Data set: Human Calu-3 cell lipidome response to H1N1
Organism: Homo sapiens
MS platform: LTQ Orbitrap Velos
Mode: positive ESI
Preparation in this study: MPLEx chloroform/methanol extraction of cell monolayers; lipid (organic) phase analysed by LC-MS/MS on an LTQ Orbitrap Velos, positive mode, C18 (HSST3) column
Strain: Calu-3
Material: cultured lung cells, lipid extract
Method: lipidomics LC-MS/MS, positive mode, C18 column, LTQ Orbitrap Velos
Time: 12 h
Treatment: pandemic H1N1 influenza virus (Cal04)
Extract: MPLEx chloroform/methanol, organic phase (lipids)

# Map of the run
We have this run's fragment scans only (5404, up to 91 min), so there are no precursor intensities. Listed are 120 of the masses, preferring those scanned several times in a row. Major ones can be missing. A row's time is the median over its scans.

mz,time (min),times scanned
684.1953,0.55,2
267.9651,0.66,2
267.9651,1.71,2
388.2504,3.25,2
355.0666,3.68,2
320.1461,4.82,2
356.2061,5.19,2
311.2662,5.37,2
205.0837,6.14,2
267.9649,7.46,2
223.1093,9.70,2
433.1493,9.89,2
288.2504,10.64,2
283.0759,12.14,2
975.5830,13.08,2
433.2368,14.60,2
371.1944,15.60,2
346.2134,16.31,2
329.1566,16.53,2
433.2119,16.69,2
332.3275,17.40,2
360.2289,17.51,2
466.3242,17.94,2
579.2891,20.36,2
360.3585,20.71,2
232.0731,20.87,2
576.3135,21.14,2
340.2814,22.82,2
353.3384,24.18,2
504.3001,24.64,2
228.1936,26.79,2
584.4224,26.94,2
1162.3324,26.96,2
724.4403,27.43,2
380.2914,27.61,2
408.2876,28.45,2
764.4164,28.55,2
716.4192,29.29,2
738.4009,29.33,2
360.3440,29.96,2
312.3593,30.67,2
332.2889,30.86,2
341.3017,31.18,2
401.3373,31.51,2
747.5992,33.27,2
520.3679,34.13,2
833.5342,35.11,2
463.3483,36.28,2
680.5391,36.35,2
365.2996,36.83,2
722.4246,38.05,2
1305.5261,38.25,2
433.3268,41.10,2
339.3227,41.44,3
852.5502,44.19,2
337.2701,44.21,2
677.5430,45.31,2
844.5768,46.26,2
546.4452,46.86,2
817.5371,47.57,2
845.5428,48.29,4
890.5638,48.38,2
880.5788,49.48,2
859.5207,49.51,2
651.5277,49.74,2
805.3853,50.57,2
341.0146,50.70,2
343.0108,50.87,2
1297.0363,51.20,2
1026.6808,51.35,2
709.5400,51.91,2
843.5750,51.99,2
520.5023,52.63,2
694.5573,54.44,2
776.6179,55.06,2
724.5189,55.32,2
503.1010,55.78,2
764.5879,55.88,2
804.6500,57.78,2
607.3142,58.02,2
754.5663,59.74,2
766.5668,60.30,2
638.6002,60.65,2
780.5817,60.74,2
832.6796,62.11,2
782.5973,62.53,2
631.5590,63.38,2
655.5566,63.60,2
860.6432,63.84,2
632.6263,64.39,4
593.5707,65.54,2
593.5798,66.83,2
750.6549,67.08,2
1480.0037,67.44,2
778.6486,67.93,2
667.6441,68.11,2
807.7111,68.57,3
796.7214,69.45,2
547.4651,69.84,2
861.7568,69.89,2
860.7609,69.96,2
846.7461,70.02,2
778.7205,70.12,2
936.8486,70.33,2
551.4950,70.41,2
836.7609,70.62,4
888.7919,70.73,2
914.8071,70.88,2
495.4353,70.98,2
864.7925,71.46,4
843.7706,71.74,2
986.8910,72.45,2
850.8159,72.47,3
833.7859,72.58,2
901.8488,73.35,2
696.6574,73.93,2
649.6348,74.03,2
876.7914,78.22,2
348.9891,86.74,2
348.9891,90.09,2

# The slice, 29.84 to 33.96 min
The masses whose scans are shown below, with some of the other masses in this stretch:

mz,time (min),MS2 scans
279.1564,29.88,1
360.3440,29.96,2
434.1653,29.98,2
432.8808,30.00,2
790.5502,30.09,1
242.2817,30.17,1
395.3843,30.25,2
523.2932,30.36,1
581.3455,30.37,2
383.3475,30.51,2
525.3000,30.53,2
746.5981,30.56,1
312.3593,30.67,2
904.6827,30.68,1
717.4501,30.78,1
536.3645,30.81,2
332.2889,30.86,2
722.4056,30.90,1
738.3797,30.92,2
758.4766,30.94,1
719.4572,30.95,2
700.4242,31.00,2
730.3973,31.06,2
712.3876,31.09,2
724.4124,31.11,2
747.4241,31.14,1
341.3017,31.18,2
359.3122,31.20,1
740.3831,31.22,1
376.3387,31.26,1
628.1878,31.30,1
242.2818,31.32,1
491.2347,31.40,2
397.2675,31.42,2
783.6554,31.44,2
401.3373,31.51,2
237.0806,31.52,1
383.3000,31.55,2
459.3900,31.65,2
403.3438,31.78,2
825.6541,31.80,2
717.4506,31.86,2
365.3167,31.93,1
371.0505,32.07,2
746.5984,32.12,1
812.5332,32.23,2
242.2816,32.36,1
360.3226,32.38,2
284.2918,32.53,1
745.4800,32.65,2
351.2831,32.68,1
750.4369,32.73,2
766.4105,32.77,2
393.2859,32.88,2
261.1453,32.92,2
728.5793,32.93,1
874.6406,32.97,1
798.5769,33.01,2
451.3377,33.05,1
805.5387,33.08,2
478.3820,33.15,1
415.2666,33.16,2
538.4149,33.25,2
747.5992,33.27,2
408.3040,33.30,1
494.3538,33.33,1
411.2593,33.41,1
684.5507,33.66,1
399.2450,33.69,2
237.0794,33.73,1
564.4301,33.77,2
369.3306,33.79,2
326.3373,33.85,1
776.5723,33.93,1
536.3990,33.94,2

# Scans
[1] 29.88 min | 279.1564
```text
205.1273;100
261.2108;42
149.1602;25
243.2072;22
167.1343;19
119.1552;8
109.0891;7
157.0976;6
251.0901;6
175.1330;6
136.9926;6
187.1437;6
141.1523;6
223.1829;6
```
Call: Ion formula C16H23O4+; adduct and structure open. A better scan would help confirm this. Some main peaks are unassigned, so the spectrum may be mixed.

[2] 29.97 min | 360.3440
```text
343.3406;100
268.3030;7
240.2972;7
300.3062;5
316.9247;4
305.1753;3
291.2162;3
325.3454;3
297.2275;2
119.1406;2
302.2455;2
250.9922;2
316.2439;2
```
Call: Best ion formula, uncertain: C21H46NO3+.

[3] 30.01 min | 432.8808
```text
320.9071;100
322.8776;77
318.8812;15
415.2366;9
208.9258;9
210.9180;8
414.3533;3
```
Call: Reads as inorganic or metal-containing ion. A better scan would help confirm this.

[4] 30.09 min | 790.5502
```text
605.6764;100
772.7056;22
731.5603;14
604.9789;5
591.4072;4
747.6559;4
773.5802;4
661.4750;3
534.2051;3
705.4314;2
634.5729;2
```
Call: Best ion formula, uncertain: C42H81NO10P+. A better scan would help confirm this. Some main peaks are unassigned, so the spectrum may be mixed.

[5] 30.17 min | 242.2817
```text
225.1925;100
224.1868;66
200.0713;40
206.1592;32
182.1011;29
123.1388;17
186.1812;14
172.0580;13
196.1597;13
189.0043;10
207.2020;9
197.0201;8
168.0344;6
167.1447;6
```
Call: Best ion formula, uncertain: C16H36N+. Some main peaks are unassigned, so the spectrum may be mixed.

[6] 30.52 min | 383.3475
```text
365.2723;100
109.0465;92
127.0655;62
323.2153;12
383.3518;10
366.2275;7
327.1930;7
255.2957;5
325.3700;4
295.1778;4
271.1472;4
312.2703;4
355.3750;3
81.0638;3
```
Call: Ion formula C24H47O3+; adduct and structure open. A better scan would help confirm this. Some main peaks are unassigned, so the spectrum may be mixed.

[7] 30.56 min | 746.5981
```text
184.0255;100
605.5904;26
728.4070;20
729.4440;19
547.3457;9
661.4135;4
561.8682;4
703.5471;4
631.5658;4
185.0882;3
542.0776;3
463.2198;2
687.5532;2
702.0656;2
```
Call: Best ion formula, uncertain: C42H85NO7P+.
Peak formulas, by exact mass:
- 184.0255 = C8H9O3P+•

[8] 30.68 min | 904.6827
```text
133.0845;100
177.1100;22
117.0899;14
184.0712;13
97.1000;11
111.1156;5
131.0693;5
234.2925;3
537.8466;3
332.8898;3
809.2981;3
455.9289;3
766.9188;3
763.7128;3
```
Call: Tentatively CCCCCCCCCCCCCCCCCCOCCOCCOCCOCCOCCOCCOCCOCCOCCOCCOCCOCCOCCOCCO or a related isomer (C46H94O15, [M+NH4]+).
Peak formulas, by exact mass:
- 97.1000 = C7H13+
- 111.1156 = C8H15+
- 117.0899 = C6H13O2+
- 131.0693 = C6H11O3+
- 133.0845 = C6H13O3+
- 177.1100 = C8H17O4+
Structure candidates for C46H94O15 [M+NH4]+, most likely first:
- 34% CCCCCCCCCCCCCCCCCCOCCOCCOCCOCCOCCOCCOCCOCCOCCOCCOCCOCCOCCOCCO
- 66% none of these

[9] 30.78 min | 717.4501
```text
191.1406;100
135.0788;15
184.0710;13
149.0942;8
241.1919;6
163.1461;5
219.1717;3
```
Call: Likely Antioxidant TH-1790, Cc1cc(C(C)(C)C)c(O)c(C)c1Cn1c(=O)n(Cc2c(C)cc(C(C)(C)C)c(O)c2C)c(=O)n(Cc2c(C)cc(C(C)(C)C)c(O)c2C)c1=O or a close isomer (C42H57N3O6, [M+NH4]+).
Peak formulas, by exact mass:
- 135.0788 = C9H11O+
- 149.0942 = C10H13O+
- 163.1461 = C12H19+
- 191.1406 = C13H19O+
- 241.1919 = C18H25+
Structure candidates for C42H57N3O6 [M+NH4]+, most likely first:
- 41% Antioxidant TH-1790, Cc1cc(C(C)(C)C)c(O)c(C)c1Cn1c(=O)n(Cc2c(C)cc(C(C)(C)C)c(O)c2C)c(=O)n(Cc2c(C)cc(C(C)(C)C)c(O)c2C)c1=O
- 59% none of these

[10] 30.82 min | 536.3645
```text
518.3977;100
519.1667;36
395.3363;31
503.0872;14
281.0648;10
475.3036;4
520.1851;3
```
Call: Ion formula C27H55NO7P+; adduct and structure open. A better scan would help confirm this. Some main peaks are unassigned, so the spectrum may be mixed.

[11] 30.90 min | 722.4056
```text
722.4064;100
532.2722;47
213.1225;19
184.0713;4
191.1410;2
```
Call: [M+Na]+ of C42H57N3O6; best candidate, uncertain: Antioxidant TH-1790, Cc1cc(C(C)(C)C)c(O)c(C)c1Cn1c(=O)n(Cc2c(C)cc(C(C)(C)C)c(O)c2C)c(=O)n(Cc2c(C)cc(C(C)(C)C)c(O)c2C)c1=O. Likely class: Benzene and substituted derivatives.
Peak formulas, by exact mass:
- 184.0713 = C10H11NNaO+
- 191.1410 = C13H19O+
- 213.1225 = C13H18NaO+
- 532.2722 = C29H39N3NaO5+
- 722.4064 = C42H57N3NaO6+ (precursor)
Structure candidates for C42H57N3O6 [M+Na]+, most likely first:
- 57% Antioxidant TH-1790, Cc1cc(C(C)(C)C)c(O)c(C)c1Cn1c(=O)n(Cc2c(C)cc(C(C)(C)C)c(O)c2C)c(=O)n(Cc2c(C)cc(C(C)(C)C)c(O)c2C)c1=O
- 4% CCc1cc(Cn2c(=O)n(Cc3cc(CC)c(O)c(C(C)(C)C)c3)c(=O)n(Cc3cc(CC)c(O)c(C(C)(C)C)c3)c2=O)cc(C(C)(C)C)c1O
- 4% CC(C)c1cc(Cn2c(=O)n(Cc3cc(C(C)C)c(O)c(C(C)C)c3)c(=O)n(Cc3cc(C(C)C)c(O)c(C(C)C)c3)c2=O)cc(C(C)C)c1O
- 35% none of these

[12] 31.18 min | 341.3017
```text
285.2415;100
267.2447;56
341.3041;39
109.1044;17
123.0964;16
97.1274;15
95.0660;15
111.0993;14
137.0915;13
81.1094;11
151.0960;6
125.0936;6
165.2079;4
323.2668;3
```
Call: Ion formula C21H41O3+; adduct and structure open. A better scan would help confirm this. Some main peaks are unassigned, so the spectrum may be mixed.

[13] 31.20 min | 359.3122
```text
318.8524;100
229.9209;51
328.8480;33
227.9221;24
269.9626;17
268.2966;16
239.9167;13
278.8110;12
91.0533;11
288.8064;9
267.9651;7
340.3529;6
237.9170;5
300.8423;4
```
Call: Ion formula C21H43O4+; adduct and structure open. Another ion of the same compound would help confirm this. Some main peaks are unassigned, so the spectrum may be mixed.

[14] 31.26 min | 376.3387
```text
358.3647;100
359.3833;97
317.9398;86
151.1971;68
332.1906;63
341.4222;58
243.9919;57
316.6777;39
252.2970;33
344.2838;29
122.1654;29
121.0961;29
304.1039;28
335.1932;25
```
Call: Best ion formula, uncertain: C21H46NO4+. Some main peaks are unassigned, so the spectrum may be mixed.

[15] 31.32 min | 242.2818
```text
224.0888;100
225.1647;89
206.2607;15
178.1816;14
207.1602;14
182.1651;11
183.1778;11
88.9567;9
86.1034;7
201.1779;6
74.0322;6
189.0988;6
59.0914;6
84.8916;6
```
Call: Best ion formula, uncertain: C16H36N+. Some main peaks are unassigned, so the spectrum may be mixed.

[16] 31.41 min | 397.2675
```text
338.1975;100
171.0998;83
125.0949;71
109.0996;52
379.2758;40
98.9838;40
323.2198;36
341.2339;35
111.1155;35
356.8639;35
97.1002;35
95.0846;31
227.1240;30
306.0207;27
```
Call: Fragments with one fitting formula: 171.0998 C9H15O3+, 125.0949 C8H13O+, 111.1155 C8H15+, 109.0996 C8H13+, 97.1002 C7H13+, 95.0846 C7H11+.

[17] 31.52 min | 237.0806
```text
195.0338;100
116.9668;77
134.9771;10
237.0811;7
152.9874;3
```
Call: Reads as inorganic or metal-containing ion.

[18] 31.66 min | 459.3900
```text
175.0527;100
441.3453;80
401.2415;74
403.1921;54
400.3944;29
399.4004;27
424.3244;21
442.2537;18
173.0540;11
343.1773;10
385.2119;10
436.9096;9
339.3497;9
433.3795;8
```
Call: Fragments with one fitting formula: 173.0540 C6H9N2O4+.

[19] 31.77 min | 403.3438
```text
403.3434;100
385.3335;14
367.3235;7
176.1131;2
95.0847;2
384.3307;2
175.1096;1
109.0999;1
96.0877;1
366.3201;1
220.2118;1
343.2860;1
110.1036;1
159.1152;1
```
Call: Losses from the precursor: H2O to 385.3335, 2 H2O to 367.3235. Fragments with one fitting formula: 159.1152 C12H15+, 109.0999 C8H13+, 95.0847 C7H11+.

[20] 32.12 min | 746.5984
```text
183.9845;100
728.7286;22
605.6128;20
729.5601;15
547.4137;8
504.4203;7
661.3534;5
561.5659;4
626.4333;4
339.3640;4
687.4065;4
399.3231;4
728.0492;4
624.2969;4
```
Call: Best ion formula, uncertain: C42H85NO7P+. A better scan would help confirm this. Some main peaks are unassigned, so the spectrum may be mixed.

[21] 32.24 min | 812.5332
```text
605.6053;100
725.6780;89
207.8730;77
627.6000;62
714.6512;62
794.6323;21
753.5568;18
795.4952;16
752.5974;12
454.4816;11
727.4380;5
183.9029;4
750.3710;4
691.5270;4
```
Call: Best ion formula, uncertain: C42H80NNaO10P+. Another ion of the same compound would help confirm this. Some main peaks are unassigned, so the spectrum may be mixed.

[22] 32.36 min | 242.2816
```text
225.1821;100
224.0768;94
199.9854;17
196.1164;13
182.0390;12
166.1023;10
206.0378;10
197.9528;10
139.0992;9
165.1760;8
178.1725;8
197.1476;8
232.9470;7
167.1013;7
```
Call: Best ion formula, uncertain: C16H36N+. Some main peaks are unassigned, so the spectrum may be mixed.

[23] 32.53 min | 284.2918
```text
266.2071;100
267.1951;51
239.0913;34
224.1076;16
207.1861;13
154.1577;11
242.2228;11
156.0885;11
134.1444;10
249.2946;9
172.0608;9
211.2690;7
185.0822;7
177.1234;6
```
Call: Best ion formula, uncertain: C18H38NO+. Some main peaks are unassigned, so the spectrum may be mixed.

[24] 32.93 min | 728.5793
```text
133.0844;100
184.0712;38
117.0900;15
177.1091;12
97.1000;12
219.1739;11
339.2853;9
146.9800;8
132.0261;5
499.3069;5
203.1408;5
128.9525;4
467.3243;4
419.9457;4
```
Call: Fragments with one fitting formula: 133.0844 C6H13O3+, 117.0900 C6H13O2+, 97.1000 C7H13+. Commonly read as 133.0844 (polyethylene glycol unit), though other structures fit.

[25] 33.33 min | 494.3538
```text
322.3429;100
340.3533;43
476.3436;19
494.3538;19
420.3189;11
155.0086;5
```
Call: Lipid LPE O-20:1 (C25H52NO6P, [M+H]+); chains and positions are not fixed.
Peak formulas, by exact mass:
- 155.0086 = C3H8O5P+
- 322.3429 = C22H44N+
- 340.3533 = C22H46NO+
- 420.3189 = C22H47NO4P+
- 476.3436 = C25H51NO5P+
- 494.3538 = C25H53NO6P+ (precursor)

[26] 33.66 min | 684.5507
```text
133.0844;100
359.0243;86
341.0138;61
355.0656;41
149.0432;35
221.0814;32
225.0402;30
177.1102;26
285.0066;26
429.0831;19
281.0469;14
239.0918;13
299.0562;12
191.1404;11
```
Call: Reads as siloxane background ion.

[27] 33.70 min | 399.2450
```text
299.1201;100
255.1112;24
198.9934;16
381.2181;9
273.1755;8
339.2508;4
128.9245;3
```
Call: Ranked ion formulas (unconfirmed): C20H35N2O6+ 0.15.

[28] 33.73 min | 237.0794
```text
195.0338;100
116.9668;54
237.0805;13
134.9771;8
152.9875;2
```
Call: Reads as calcium adduct ion (CaC8H21O3S+).

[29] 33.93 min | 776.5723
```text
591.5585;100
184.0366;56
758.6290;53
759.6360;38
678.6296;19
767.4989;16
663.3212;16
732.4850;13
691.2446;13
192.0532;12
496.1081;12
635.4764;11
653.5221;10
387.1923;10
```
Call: Best ion formula, uncertain: C42H83NO9P+.

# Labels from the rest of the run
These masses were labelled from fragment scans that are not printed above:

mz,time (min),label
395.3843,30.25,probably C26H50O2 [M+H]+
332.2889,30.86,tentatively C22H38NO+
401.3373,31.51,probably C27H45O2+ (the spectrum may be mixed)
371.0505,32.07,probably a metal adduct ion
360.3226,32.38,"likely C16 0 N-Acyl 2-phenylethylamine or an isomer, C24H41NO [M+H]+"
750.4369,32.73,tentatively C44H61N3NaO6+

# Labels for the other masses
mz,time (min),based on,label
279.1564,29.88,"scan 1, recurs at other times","probably C16H23O4+ (the spectrum may be mixed) (perhaps background, or a peak's tail)"
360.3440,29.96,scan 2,tentatively C21H46NO3+
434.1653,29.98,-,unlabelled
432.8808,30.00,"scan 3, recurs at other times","probably an inorganic or metal-containing ion (perhaps background, or a peak's tail)"
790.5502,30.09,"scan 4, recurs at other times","tentatively C42H81NO10P+ (the spectrum may be mixed) (perhaps background, or a peak's tail)"
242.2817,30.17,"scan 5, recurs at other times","tentatively C16H36N+ (the spectrum may be mixed) (perhaps background, or a peak's tail)"
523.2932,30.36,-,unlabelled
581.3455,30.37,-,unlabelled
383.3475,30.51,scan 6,probably C24H47O3+ (the spectrum may be mixed)
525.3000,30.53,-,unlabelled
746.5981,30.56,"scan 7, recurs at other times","tentatively C42H85NO7P+ (perhaps background, or a peak's tail)"
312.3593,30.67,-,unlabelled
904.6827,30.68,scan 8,"tentatively CCCCCCCCCCCCCCCCCCOCCOCCOCCOCCOCCOCCOCCOCCOCCOCCOCCOCCOCCOCCO or an isomer, C46H94O15 [M+NH4]+, usually a lab contaminant"
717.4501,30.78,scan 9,"likely Antioxidant TH-1790 or an isomer, C42H57N3O6 [M+NH4]+, usually a lab contaminant"
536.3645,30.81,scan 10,probably C27H55NO7P+ (the spectrum may be mixed)
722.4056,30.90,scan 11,"tentatively Antioxidant TH-1790, C42H57N3O6 [M+Na]+, usually a lab contaminant"
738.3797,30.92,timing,"probably [M+K]+ of the molecule that gives 722.4056 (tentatively Antioxidant TH-1790), usually a lab contaminant"
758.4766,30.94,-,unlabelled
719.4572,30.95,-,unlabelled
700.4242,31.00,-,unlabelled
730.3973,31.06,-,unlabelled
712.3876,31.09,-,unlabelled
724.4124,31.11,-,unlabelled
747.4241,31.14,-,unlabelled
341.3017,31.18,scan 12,probably C21H41O3+ (the spectrum may be mixed)
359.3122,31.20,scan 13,probably C21H43O4+ (the spectrum may be mixed)
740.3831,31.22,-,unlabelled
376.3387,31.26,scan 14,tentatively C21H46NO4+ (the spectrum may be mixed)
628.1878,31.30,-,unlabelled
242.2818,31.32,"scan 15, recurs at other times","tentatively C16H36N+ (the spectrum may be mixed) (perhaps background, or a peak's tail)"
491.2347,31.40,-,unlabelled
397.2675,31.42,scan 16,unlabelled
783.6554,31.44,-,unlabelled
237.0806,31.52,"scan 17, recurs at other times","probably an inorganic or metal-containing ion (perhaps background, or a peak's tail)"
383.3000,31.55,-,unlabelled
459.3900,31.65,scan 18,unlabelled
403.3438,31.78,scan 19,unlabelled
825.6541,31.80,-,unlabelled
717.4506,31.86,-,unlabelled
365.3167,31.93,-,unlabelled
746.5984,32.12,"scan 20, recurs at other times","tentatively C42H85NO7P+ (the spectrum may be mixed) (perhaps background, or a peak's tail)"
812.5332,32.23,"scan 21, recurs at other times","tentatively C42H80NNaO10P+ (the spectrum may be mixed) (perhaps background, or a peak's tail)"
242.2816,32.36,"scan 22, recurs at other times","tentatively C16H36N+ (the spectrum may be mixed) (perhaps background, or a peak's tail)"
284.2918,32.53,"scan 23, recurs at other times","tentatively C18H38NO+ (the spectrum may be mixed) (perhaps background, or a peak's tail)"
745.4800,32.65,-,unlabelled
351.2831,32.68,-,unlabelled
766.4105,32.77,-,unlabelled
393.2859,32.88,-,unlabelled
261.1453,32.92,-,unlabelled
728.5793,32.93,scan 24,unlabelled
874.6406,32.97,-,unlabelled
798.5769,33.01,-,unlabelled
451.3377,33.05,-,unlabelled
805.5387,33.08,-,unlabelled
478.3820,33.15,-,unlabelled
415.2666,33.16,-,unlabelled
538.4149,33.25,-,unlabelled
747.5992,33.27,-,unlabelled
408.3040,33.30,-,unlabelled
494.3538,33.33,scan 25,"LPE O-20:1, C25H52NO6P [M+H]+"
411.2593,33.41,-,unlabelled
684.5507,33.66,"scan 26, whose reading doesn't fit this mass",unlabelled
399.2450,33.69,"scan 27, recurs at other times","unlabelled (perhaps background, or a peak's tail)"
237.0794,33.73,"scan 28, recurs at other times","probably a calcium adduct ion (perhaps background, or a peak's tail)"
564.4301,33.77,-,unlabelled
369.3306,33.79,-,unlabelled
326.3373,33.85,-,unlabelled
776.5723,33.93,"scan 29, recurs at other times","tentatively C42H83NO9P+ (perhaps background, or a peak's tail)"
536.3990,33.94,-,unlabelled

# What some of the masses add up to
- At 30.90 min, 2 masses probably come from one molecule, tentatively Antioxidant TH-1790 (C42H57N3O6), usually a lab contaminant: 722.4056 [M+Na]+ and 738.3797 [M+K]+.